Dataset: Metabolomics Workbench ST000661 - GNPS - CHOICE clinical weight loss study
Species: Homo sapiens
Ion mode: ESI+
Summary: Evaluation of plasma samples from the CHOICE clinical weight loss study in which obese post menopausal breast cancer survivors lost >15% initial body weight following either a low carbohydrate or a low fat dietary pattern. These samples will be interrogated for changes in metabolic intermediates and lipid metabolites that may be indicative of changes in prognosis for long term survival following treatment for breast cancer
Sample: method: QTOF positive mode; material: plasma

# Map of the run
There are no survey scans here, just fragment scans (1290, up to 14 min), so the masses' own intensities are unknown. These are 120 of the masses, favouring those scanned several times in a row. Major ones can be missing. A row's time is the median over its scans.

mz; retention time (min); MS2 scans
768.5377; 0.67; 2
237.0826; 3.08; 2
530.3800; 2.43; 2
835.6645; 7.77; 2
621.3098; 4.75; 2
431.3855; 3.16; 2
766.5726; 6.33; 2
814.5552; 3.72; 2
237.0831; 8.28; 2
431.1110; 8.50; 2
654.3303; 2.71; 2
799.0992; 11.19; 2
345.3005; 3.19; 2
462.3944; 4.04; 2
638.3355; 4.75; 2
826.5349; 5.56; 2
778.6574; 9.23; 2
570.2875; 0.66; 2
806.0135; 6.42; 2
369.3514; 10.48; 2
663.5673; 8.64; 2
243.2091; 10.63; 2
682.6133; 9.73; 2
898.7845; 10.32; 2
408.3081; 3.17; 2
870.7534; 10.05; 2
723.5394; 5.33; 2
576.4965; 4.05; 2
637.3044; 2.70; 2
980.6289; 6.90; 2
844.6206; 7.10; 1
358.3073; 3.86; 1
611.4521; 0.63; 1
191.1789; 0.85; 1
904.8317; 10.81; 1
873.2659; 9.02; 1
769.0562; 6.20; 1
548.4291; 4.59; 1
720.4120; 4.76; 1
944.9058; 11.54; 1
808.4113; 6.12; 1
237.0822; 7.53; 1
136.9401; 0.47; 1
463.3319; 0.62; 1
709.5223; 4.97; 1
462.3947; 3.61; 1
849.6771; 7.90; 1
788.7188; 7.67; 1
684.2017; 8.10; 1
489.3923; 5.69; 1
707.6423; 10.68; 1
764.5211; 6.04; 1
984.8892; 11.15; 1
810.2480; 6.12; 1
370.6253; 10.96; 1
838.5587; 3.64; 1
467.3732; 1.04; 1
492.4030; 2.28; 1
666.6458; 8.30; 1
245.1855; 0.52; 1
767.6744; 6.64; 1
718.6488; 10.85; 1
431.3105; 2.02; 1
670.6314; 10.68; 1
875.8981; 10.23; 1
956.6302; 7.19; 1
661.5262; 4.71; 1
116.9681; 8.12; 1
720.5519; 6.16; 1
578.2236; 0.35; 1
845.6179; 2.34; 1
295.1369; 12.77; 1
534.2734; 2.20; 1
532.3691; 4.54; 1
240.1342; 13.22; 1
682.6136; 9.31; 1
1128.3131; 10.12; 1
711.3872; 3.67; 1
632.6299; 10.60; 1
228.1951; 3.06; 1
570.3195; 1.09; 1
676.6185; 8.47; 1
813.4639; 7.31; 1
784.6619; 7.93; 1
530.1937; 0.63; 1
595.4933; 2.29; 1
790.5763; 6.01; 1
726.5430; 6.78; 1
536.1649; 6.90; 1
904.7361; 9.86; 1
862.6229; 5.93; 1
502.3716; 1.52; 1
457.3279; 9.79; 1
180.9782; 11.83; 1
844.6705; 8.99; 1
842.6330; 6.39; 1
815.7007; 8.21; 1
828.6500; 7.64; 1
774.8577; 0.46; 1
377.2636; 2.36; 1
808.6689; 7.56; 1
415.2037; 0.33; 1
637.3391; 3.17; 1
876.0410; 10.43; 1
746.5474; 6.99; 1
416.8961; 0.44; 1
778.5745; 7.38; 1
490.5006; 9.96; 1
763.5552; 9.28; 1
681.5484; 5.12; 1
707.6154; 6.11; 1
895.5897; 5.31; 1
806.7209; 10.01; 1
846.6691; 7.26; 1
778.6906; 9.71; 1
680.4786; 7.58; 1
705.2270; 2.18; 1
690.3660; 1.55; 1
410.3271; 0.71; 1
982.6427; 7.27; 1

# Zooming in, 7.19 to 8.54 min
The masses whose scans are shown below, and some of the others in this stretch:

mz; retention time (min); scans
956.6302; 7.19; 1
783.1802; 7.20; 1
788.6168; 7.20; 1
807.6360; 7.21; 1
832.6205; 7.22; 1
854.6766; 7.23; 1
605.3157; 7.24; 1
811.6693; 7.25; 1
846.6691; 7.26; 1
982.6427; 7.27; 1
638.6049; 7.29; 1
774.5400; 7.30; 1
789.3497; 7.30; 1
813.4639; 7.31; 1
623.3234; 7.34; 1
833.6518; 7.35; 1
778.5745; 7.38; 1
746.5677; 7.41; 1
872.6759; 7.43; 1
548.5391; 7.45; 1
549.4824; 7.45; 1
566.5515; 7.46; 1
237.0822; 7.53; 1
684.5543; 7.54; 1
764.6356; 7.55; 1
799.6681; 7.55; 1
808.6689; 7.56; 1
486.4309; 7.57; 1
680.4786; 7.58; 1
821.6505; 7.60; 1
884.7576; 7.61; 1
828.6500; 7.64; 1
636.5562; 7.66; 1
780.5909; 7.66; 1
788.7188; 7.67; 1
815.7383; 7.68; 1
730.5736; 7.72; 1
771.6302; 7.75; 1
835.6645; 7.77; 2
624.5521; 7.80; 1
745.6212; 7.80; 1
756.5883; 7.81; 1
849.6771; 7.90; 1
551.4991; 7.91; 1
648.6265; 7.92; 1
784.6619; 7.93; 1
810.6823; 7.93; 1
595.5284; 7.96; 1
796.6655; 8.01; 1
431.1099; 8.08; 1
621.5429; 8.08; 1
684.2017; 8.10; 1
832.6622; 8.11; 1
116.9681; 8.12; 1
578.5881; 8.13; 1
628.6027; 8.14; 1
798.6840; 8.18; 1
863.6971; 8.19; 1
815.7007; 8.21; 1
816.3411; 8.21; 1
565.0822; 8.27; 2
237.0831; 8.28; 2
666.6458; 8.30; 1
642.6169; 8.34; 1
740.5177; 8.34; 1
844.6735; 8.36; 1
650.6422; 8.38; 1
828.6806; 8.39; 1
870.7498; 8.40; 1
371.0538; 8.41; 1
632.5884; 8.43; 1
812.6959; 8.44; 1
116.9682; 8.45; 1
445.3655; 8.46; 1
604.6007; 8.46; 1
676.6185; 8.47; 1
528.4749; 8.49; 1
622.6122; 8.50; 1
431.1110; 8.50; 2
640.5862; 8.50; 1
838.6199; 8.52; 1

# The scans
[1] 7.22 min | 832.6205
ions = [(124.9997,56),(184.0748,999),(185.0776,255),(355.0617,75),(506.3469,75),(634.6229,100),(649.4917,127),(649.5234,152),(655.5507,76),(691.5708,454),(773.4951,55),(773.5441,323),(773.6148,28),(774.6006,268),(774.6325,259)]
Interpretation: Best ion formula, uncertain: C49H87NO7P+. This ion alone may not settle the call. Confidence 0.62.
Peaks:
124.9997 = C2H6O4P+
184.0748 = C12H10NO+
649.5234 = C46H67NO+•
773.5441 = C46H78O7P+ (loss of C3H9N)

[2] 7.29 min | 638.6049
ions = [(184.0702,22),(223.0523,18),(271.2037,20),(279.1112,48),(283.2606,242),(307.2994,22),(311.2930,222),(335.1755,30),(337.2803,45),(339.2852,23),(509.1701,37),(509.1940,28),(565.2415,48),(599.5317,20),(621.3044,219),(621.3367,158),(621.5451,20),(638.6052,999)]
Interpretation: Best ion formula, uncertain: C40H80NO4+. A better scan would help confirm this.

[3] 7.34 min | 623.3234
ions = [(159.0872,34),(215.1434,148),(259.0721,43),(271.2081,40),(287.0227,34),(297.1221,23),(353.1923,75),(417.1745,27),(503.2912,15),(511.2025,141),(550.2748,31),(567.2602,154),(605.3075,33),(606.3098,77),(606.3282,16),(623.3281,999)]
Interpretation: Formula only (level 4): C35H39FN8O2, [M+H]+.
Peaks:
159.0872 = C5H11N4O2+
271.2081 = C16H28FO2+
353.1923 = C23H26FO2+
417.1745 = C29H22FN2+
511.2025 = C27H24FN8O2+ (loss of C8H16)
550.2748 = C32H33FN7O+ (loss of C3H7NO)
567.2602 = C31H32FN8O2+ (loss of C4H8)
623.3281 = C35H40FN8O2+ (precursor)

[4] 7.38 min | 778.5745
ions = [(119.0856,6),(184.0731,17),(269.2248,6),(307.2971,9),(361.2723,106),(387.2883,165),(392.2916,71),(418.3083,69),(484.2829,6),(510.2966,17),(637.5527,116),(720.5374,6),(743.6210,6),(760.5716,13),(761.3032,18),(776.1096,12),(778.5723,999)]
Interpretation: The ion is C45H81NO7P+. Confidence 1.00. Class: Glycerophospholipids.
Peaks:
184.0731 = C5H15NO4P+
361.2723 = C23H37O3+
387.2883 = C25H39O3+
392.2916 = C20H43NO4P+
510.2966 = C27H45NO6P+
778.5723 = C45H81NO7P+ (precursor)

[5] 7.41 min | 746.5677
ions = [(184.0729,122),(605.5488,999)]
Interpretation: The ion is C41H81NO8P+. Confidence 1.00. Class: Glycerophospholipids.
Peaks:
184.0729 = C5H15NO4P+
605.5488 = C39H73O4+ (loss of C2H8NO4P)

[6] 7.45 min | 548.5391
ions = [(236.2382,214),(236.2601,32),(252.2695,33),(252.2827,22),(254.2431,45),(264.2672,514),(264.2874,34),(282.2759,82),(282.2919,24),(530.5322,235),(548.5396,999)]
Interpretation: The ion is C36H70NO2+. Confidence 1.00. Class: Sphingolipids.
Peaks:
236.2382 = C16H30N+
252.2695 = C17H34N+
264.2672 = C18H34N+
530.5322 = C36H68NO+ (loss of H2O)
548.5396 = C36H70NO2+ (precursor)

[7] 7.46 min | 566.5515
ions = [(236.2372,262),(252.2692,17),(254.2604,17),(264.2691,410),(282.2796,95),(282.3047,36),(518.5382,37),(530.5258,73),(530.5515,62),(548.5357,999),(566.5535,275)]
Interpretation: Fragments are those of a ceramide. Mass fits Cer 36:1;O2, C36H71NO3, as [M+H]+.
Peaks:
236.2372 = C16H30N+
264.2691 = C18H34N+
282.2796 = C18H36NO+
566.5535 = C36H72NO3+ (precursor)

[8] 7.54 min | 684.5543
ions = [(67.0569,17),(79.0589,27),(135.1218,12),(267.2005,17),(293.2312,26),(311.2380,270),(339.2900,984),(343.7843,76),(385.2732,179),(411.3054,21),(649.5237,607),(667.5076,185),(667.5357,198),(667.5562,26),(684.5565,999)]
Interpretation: Lipid: DG 18:1_22:6 (C43H70O5, [M+NH4]+). Chain lengths come from the fragments; sn-positions and double-bond positions are open.
Peaks:
311.2380 = C22H31O+
339.2900 = C21H39O3+
385.2732 = C25H37O3+
684.5565 = C43H74NO5+ (precursor)

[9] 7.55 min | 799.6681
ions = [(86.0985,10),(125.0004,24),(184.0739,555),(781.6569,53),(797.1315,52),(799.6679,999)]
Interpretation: [M+H]+ of SM 41:2;O2, C46H91N2O6P (rule-based lipid annotation). Sum composition; the individual chains are not resolved.
Peaks:
125.0004 = C2H6O4P+
184.0739 = C5H15NO4P+
781.6569 = C46H90N2O5P+ (loss of H2O)
799.6679 = C46H92N2O6P+ (precursor)

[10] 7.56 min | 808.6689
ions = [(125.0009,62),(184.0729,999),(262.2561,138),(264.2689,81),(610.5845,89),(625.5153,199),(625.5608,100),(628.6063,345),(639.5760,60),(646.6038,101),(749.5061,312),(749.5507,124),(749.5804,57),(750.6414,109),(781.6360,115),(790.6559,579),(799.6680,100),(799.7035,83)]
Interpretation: Neutral losses: H2O to 790.6559, C6H12O6 to 628.6063. Formula: undetermined. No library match.

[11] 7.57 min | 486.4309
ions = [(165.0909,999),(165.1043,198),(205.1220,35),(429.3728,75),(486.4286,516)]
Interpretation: The ion is C32H56NO2+. Confidence 1.00.
Peaks:
165.0909 = C10H13O2+
429.3728 = C29H49O2+ (loss of C3H7N)
486.4286 = C32H56NO2+ (precursor)

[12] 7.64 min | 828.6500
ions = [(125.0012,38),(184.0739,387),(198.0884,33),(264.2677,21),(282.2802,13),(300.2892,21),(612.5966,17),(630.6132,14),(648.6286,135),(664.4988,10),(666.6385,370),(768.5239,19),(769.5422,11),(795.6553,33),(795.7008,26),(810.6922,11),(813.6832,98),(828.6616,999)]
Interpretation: Precursor ion composition C47H91NO8P+; no structure assigned.
Peaks:
184.0739 = C5H15NO4P+
198.0884 = C6H17NO4P+
264.2677 = C18H34N+
300.2892 = C18H38NO2+
648.6286 = C42H82NO3+ (loss of C5H9O5P)
666.6385 = C42H84NO4+ (loss of C5H7O4P)

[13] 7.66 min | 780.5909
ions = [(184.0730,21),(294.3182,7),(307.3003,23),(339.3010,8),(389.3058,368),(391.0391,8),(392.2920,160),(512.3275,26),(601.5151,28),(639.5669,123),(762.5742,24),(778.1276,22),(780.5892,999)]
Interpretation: The ion is C45H83NO7P+. Confidence 1.00. Class: Glycerophospholipids.
Peaks:
184.0730 = C5H15NO4P+
307.3003 = C21H39O+
389.3058 = C25H41O3+
392.2920 = C20H43NO4P+
780.5892 = C45H83NO7P+ (precursor)

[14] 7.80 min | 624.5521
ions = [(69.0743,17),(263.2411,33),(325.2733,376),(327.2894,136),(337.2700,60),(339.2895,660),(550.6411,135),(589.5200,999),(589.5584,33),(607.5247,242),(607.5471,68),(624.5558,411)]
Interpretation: diacylglycerol; DG 17:1_18:1; C38H70O5; [M+NH4]+. Chain lengths come from the fragments; sn-positions and double-bond positions are open.
Peaks:
325.2733 = C20H37O3+
327.2894 = C20H39O3+
339.2895 = C21H39O3+
589.5200 = C38H69O4+ (loss of H2O + NH3)
624.5558 = C38H74NO5+ (precursor)

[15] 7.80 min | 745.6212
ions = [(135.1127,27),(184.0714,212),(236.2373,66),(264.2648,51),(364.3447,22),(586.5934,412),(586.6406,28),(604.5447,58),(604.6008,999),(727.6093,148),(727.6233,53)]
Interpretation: The ion is C42H86N2O6P+. Confidence 1.00. Class: Organic phosphoric acids and derivatives.
Peaks:
236.2373 = C16H30N+
586.5934 = C40H76NO+
604.5447 = C35H75NO4P+ (loss of C7H11NO2)
604.6008 = C40H78NO2+ (loss of C2H8NO4P)
727.6093 = C42H84N2O5P+ (loss of H2O)

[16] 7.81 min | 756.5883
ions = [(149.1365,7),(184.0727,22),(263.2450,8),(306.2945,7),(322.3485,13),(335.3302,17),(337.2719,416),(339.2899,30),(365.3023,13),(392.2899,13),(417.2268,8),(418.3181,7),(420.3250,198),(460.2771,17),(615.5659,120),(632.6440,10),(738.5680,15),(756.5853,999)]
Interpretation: The ion is C43H83NO7P+. Confidence 1.00. Class: Glycerophospholipids.
Peaks:
184.0727 = C5H15NO4P+
335.3302 = C23H43O+
337.2719 = C21H37O3+
339.2899 = C21H39O3+
420.3250 = C22H47NO4P+
756.5853 = C43H83NO7P+ (precursor)

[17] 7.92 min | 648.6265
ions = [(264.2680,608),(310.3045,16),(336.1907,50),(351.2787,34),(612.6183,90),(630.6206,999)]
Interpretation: C42H82NO3+; most likely C42H81NO3 as [M+H]+. No structure assigned. Confidence 0.97. Class: Sphingolipids.
Peaks:
264.2680 = C18H34N+
630.6206 = C42H80NO2+ (loss of H2O)

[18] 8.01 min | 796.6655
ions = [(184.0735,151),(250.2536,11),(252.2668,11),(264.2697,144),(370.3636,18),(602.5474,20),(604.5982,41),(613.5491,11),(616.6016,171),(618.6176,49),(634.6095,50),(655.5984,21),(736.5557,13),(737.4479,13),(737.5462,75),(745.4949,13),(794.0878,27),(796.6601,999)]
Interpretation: Lipid: HexCer 18:1;O2/23:1 (C47H89NO8, [M+H]+). Double-bond positions are not determined.
Peaks:
250.2536 = C17H32N+
264.2697 = C18H34N+
616.6016 = C41H78NO2+ (loss of C6H12O6)
618.6176 = C41H80NO2+ (loss of C6H10O6)
796.6601 = C47H90NO8+ (precursor)

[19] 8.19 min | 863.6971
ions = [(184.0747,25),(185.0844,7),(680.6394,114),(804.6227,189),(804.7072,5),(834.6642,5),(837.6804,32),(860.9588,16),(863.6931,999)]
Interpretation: C49H97N2NaO6P+; most likely C49H97N2O6P as [M+Na]+. No structure assigned. Confidence 0.94. Class: Sphingolipids.
Peaks:
184.0747 = C12H10NO+
804.6227 = C46H88NNaO6P+ (loss of C3H9N)
863.6931 = C49H97N2NaO6P+ (precursor)

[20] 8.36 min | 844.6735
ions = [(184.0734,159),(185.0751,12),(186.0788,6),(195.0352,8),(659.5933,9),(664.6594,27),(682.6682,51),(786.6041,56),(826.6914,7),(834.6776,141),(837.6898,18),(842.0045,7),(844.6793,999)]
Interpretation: Fragments are those of a phosphatidylcholine. Mass fits PC 40:1, C48H94NO8P, as [M+H]+. Sum composition; the individual chains are not resolved.
Peaks:
184.0734 = C5H15NO4P+
664.6594 = C43H86NO3+ (loss of C5H9O5P)
682.6682 = C43H88NO4+ (loss of C5H7O4P)
786.6041 = C44H85NO8P+ (loss of C4H10)
844.6793 = C48H95NO8P+ (precursor)

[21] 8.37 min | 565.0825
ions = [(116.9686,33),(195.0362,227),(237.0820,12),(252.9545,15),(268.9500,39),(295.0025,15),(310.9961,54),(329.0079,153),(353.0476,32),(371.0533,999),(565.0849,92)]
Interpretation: Formula candidates: C16H27N2O16P2+ 0.28. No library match.

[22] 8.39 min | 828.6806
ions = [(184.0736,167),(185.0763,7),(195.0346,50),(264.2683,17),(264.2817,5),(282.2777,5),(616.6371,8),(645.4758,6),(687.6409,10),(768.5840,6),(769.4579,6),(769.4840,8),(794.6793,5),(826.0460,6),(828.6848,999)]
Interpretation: [M+H]+ of PC O-40:2, C48H94NO7P (rule-based lipid annotation). Sum composition; the individual chains are not resolved.
Peaks:
184.0736 = C5H15NO4P+
264.2683 = C18H34N+
616.6371 = C42H82NO+
687.6409 = C42H88O4P+ (loss of C6H7NO3)
828.6848 = C48H95NO7P+ (precursor)

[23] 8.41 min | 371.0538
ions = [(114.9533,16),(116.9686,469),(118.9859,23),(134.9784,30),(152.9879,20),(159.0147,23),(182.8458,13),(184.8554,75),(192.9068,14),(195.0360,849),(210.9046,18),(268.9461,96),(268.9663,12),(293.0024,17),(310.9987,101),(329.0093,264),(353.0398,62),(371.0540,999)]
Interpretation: Reads as metal adduct ion. Confidence 0.78.

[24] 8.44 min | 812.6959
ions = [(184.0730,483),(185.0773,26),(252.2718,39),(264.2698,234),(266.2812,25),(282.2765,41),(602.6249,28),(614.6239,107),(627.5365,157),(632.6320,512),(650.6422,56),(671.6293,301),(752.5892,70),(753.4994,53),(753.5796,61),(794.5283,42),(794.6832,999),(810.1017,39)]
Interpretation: Neutral losses: H2O to 794.6832, C6H12O6 to 632.6320. Formula: undetermined. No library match.

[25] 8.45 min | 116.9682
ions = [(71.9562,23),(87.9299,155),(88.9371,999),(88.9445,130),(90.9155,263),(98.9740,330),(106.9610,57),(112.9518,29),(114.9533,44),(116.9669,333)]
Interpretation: Reads as inorganic or metal-containing ion. Confidence 0.80.

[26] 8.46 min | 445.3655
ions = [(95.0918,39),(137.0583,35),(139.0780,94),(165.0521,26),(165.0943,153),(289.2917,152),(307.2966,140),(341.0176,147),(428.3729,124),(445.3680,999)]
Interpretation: The ion is C29H49O3+. A better scan would help confirm this.

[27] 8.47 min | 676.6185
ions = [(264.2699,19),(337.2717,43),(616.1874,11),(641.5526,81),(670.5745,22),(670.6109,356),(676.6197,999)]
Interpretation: Reads as inorganic or metal-containing ion. Confidence 0.65.

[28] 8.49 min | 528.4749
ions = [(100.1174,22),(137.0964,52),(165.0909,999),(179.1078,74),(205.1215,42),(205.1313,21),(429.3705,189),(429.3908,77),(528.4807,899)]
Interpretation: Best ion formula, uncertain: C35H62NO2+. Confidence 0.75.
Peaks:
137.0964 = C9H13O+
165.0909 = C10H13O2+
205.1215 = C13H17O2+
429.3705 = C29H49O2+ (loss of C6H13N)
528.4807 = C35H62NO2+ (precursor)

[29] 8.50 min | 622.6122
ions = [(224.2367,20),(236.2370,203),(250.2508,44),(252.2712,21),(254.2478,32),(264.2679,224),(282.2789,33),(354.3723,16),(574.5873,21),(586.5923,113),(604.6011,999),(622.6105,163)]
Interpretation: Tentatively the lipid Cer 40:1;O2 (C40H79NO3, [M+H]+). Confidence 0.56.
Peaks:
236.2370 = C16H30N+
264.2679 = C18H34N+
586.5923 = C40H76NO+ (loss of 2 H2O)
604.6011 = C40H78NO2+ (loss of H2O)
622.6105 = C40H80NO3+ (precursor)

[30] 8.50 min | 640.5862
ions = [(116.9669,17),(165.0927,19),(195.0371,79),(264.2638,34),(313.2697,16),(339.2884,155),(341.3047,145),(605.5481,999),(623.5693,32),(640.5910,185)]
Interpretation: C39H78NO5+; most likely C39H74O5 as [M+NH4]+. No structure assigned. Confidence 0.99. Class: Glycerolipids.
Peaks:
339.2884 = C21H39O3+
341.3047 = C21H41O3+
605.5481 = C39H73O4+ (loss of H2O + NH3)
640.5910 = C39H78NO5+ (precursor)

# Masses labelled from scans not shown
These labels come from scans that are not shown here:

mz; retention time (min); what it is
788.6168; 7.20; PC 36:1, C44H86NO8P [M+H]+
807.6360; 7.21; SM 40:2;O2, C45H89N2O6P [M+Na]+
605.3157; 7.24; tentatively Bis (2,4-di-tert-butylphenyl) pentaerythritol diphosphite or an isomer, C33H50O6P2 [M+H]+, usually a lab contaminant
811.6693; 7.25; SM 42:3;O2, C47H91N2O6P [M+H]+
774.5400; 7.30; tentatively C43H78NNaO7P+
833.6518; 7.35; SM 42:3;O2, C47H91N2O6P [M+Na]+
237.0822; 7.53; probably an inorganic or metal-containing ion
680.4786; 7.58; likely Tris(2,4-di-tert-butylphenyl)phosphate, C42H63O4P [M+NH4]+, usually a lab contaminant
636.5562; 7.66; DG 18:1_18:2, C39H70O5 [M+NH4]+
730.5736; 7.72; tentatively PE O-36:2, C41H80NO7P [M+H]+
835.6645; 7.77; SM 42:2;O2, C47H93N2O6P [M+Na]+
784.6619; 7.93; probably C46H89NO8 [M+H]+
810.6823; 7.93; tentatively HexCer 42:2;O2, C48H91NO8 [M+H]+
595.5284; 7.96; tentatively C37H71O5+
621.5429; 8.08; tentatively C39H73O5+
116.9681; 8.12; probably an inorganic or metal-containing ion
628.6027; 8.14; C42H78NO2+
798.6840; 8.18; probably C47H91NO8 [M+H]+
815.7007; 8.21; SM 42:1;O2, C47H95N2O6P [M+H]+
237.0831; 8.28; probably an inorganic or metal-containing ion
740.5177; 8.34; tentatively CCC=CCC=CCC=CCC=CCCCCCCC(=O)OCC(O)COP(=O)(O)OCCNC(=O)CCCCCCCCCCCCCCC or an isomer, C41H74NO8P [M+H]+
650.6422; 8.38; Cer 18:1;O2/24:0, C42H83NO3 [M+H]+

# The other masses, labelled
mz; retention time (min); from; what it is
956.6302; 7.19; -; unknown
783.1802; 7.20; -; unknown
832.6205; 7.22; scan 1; tentatively C49H87NO7P+
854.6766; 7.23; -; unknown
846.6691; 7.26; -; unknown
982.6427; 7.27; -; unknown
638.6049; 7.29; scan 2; tentatively C40H80NO4+
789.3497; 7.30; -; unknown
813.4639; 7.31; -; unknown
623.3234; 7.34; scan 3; probably C35H39FN8O2 [M+H]+
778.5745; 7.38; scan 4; C45H81NO7P+
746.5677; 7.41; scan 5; C41H81NO8P+
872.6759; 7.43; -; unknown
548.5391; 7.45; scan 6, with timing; probably [M+H-H2O]+ of the molecule that gives 566.5515 (Cer 36:1;O2)
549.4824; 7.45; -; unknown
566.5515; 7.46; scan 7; Cer 36:1;O2, C36H71NO3 [M+H]+
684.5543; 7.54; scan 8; DG 18:1_22:6, C43H70O5 [M+NH4]+
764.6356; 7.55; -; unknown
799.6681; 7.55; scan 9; SM 41:2;O2, C46H91N2O6P [M+H]+
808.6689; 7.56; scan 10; unknown
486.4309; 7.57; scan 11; C32H56NO2+
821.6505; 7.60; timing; probably [M+Na]+ of the molecule that gives 799.6681 (SM 41:2;O2)
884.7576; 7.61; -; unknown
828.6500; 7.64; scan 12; C47H91NO8P+
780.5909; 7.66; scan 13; C45H83NO7P+
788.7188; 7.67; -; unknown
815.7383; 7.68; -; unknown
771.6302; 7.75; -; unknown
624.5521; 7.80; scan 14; DG 17:1_18:1, C38H70O5 [M+NH4]+
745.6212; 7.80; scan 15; C42H86N2O6P+
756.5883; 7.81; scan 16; C43H83NO7P+
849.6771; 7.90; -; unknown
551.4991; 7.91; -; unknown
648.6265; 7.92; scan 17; probably C42H81NO3 [M+H]+
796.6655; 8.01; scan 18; HexCer 18:1;O2/23:1, C47H89NO8 [M+H]+
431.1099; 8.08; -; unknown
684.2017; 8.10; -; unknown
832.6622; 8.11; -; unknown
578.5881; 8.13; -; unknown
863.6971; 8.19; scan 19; probably C49H97N2O6P [M+Na]+
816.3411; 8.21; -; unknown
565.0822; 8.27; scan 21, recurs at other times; unknown (perhaps background, or a peak's tail)
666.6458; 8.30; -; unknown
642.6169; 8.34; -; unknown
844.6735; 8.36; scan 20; PC 40:1, C48H94NO8P [M+H]+
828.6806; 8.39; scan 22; PC O-40:2, C48H94NO7P [M+H]+
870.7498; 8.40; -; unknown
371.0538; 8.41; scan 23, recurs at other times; probably a metal adduct ion (perhaps background, or a peak's tail)
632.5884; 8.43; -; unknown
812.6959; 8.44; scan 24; unknown
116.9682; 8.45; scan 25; probably an inorganic or metal-containing ion
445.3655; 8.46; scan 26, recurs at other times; probably C29H49O3+ (perhaps background, or a peak's tail)
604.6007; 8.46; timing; probably [M+H-H2O]+ of the molecule that gives 622.6122 (tentatively Cer 40:1;O2)
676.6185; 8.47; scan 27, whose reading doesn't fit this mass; unknown
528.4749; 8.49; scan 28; tentatively C35H62NO2+
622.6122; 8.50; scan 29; tentatively Cer 40:1;O2, C40H79NO3 [M+H]+
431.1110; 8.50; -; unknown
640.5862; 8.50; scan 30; probably C39H74O5 [M+NH4]+
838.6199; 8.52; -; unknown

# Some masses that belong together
- At 7.46 min, 2 masses probably come from one molecule, Cer 36:1;O2 (C36H71NO3): 566.5515 [M+H]+ and 548.5391 [M+H-H2O]+.
- At 7.55 min, 2 masses probably come from one molecule, SM 41:2;O2 (C46H91N2O6P): 799.6681 [M+H]+ and 821.6505 [M+Na]+.
- At 8.50 min, 2 masses probably come from one molecule, tentatively Cer 40:1;O2 (C40H79NO3): 622.6122 [M+H]+ and 604.6007 [M+H-H2O]+.